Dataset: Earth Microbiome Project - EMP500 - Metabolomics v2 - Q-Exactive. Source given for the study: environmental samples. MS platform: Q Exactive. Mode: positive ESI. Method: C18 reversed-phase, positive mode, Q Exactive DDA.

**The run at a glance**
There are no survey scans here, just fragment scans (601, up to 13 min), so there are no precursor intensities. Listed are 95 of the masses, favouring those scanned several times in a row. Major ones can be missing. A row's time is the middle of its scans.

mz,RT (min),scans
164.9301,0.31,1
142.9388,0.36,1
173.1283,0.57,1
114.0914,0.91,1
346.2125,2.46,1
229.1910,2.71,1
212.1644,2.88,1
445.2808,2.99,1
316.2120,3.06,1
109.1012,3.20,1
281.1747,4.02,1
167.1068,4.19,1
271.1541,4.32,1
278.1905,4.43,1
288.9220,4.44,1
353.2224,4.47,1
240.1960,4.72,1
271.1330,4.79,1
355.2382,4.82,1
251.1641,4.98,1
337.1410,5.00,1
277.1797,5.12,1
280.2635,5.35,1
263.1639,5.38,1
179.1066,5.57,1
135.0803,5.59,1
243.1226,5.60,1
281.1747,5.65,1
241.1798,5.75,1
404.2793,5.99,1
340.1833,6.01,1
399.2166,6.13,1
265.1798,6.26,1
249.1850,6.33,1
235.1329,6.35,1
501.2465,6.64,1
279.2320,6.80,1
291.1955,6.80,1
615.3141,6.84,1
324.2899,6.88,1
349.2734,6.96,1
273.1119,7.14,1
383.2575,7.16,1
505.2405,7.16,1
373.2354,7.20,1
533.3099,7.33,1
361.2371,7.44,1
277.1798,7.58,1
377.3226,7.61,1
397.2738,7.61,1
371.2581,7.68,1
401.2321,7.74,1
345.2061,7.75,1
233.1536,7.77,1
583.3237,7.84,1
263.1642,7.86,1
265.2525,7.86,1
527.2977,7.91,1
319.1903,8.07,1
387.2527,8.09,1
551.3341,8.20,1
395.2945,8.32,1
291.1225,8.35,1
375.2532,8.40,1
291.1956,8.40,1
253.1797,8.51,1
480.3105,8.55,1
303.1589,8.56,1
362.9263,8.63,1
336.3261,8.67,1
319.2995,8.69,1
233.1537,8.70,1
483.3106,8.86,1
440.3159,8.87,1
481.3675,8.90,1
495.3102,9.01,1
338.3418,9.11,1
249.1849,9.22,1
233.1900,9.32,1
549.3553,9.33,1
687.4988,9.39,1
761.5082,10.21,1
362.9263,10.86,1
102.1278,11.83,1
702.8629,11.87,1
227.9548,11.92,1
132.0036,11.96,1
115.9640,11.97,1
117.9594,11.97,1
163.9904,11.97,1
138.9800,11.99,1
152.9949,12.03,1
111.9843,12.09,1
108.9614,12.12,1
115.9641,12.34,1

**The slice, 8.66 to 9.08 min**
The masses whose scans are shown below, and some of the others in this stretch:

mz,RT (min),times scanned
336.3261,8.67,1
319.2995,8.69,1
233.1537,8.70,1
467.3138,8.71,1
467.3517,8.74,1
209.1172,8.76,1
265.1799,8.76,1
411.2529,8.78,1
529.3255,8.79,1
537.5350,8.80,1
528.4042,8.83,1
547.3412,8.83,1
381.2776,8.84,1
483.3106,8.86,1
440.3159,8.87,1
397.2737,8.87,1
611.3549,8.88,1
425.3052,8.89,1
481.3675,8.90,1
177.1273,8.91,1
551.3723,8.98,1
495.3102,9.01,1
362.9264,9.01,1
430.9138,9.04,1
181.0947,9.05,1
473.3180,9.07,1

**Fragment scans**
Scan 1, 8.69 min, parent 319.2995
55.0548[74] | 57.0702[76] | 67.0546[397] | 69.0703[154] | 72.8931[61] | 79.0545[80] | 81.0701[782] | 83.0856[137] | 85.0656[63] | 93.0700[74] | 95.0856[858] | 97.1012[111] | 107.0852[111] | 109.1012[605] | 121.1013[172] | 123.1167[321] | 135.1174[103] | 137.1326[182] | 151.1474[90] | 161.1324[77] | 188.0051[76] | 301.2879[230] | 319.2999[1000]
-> Ion formula C22H39O+; adduct and structure open.

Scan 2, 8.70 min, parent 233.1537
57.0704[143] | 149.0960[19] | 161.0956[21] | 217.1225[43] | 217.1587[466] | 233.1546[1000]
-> Ion formula C15H21O2+; adduct and structure open.

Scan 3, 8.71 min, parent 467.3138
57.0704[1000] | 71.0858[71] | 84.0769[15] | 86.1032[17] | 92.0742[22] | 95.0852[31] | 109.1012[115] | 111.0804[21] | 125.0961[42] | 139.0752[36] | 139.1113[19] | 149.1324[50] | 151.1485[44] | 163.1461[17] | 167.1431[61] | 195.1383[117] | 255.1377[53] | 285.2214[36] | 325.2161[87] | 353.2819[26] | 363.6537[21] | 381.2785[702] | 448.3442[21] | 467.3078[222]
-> Ion formula C28H44NaO4+; adduct and structure open. Another ion of the same compound would help confirm this.

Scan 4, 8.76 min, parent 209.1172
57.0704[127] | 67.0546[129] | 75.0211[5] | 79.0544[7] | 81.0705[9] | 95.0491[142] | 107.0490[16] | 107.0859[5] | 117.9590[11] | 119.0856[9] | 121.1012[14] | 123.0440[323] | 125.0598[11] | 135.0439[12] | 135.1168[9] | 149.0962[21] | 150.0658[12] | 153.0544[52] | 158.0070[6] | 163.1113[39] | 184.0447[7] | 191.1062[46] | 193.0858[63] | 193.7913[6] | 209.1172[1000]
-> Ion formula C12H17O3+; adduct and structure open.

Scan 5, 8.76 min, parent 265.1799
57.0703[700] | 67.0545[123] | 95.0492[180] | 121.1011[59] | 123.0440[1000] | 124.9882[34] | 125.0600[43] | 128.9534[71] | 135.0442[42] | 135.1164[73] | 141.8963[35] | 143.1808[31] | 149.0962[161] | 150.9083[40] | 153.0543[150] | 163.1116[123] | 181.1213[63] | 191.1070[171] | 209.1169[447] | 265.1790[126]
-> Ion formula C16H25O3+; adduct and structure open.

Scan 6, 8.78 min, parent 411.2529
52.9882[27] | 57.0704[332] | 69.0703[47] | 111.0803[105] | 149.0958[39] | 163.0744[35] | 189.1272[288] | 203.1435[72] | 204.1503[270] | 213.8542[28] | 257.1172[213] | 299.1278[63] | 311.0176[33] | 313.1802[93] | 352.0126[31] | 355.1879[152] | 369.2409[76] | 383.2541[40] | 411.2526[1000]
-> C26H35O4+; most likely C26H34O4 as [M+H]+. No structure assigned.

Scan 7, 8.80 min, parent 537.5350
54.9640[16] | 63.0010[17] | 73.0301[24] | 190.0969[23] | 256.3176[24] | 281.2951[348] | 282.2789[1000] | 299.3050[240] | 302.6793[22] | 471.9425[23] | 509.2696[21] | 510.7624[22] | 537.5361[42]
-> [M+H]+ of C34H68N2O2; probably N-[2-(hexadecanoylamino)ethyl]hexadecanamide, CCCCCCCCCCCCCCCC(=O)NCCNC(=O)CCCCCCCCCCCCCCC or a near isomer. Likely class: Fatty Acyls.

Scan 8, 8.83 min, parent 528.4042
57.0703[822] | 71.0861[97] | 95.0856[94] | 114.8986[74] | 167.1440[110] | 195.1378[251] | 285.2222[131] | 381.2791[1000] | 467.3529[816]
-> Formula only (level 4): ion C33H54NO4+; adduct uncertain.

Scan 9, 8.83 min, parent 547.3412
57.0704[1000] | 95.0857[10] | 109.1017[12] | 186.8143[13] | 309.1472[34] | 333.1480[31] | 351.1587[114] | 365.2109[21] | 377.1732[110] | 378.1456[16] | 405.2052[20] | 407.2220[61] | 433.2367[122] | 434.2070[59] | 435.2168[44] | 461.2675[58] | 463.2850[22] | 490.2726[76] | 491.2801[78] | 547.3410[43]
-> Low-mass fragments fit 57.0704 C4H9+. Candidate ion formulas, none certain: C27H51N2O7S+, score 0.55. The first would be C27H47NO7S as [M+NH4]+.

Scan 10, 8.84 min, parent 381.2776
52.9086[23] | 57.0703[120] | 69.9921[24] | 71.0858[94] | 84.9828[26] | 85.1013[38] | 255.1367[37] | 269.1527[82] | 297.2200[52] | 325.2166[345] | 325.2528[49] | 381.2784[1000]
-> Low-mass fragments fit 85.1013 C6H13+, 71.0858 C5H11+, 57.0703 C4H9+. Candidate ion formulas, none certain: C26H37O2+, score 0.48.

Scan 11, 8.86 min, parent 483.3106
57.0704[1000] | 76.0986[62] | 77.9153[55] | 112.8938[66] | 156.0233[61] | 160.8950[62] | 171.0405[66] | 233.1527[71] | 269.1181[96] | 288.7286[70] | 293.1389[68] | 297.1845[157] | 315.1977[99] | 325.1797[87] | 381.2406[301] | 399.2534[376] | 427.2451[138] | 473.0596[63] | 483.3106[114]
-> Low-mass fragments fit 171.0405 C6H7N2O4+, 57.0704 C4H9+.

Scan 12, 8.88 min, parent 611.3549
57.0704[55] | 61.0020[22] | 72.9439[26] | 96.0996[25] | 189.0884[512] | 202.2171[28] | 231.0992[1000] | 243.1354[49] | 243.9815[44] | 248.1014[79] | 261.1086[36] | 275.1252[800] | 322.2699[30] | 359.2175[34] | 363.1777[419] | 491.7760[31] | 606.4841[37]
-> Low-mass fragments fit 57.0704 C4H9+.

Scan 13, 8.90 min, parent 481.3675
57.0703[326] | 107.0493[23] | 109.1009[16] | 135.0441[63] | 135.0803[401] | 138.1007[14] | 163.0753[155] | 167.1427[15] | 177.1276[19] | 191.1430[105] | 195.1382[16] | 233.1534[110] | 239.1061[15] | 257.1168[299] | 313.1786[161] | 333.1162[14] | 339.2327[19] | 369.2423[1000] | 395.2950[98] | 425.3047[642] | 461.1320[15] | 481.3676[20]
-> Tentative composition C32H49O3+.

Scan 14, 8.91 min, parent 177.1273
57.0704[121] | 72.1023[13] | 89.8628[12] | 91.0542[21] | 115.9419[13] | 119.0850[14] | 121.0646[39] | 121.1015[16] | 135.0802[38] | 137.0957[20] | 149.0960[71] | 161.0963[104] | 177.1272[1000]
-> Ion formula C12H17O+; adduct and structure open.

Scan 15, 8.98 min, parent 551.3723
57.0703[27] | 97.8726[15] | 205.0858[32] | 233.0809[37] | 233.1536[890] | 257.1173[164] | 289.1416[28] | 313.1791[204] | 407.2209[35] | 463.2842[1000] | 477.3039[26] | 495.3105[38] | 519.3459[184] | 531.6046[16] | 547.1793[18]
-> Neutral losses: CH4O to 519.3459. C35H51O5+; most likely C35H50O5 as [M+H]+. No structure assigned.

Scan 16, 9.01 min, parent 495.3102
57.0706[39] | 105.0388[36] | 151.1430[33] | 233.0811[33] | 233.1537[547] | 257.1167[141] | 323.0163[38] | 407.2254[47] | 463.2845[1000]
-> Neutral losses: CH4O to 463.2845. C31H43O5+; most likely C31H42O5 as [M+H]+. No structure assigned.

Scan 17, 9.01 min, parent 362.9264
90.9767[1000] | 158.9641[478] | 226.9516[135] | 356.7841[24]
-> Likely salt cluster ion.

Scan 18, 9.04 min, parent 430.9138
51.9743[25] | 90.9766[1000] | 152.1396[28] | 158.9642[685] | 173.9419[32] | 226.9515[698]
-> Likely salt cluster ion.

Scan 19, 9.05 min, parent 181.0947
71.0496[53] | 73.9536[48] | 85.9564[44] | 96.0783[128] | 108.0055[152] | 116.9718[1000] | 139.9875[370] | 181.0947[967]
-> Tentative composition C7H14N2NaO2+.

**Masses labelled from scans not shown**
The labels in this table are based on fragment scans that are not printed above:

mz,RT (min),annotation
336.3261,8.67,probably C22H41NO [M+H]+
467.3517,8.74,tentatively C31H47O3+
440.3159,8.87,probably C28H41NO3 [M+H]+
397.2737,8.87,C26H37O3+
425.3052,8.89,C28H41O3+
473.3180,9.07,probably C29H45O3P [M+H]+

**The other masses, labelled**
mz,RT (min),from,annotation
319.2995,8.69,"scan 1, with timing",probably [M+H-NH3]+ of the molecule that gives 336.3261 (C22H41NO)
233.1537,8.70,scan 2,probably C15H21O2+
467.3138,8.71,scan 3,probably C28H44NaO4+
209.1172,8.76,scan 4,C12H17O3+
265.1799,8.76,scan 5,C16H25O3+
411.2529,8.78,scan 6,probably C26H34O4 [M+H]+
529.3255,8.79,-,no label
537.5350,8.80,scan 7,"likely N-[2-(hexadecanoylamino)ethyl]hexadecanamide or an isomer, C34H68N2O2 [M+H]+, usually a lab contaminant"
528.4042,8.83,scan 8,C33H54NO4+
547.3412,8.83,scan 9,no label
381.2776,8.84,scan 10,no label
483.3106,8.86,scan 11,no label
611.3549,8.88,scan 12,no label
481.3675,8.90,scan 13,tentatively C32H49O3+
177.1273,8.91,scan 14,C12H17O+
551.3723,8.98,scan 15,probably C35H50O5 [M+H]+
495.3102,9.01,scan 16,probably C31H42O5 [M+H]+
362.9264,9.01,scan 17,probably a salt cluster ion
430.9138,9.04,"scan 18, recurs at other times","probably a salt cluster ion (perhaps background, or a peak's tail)"
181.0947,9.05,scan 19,tentatively C7H14N2NaO2+

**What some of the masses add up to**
- At 8.67 min, 2 masses probably come from one molecule, C22H41NO: 336.3261 [M+H]+ and 319.2995 [M+H-NH3]+.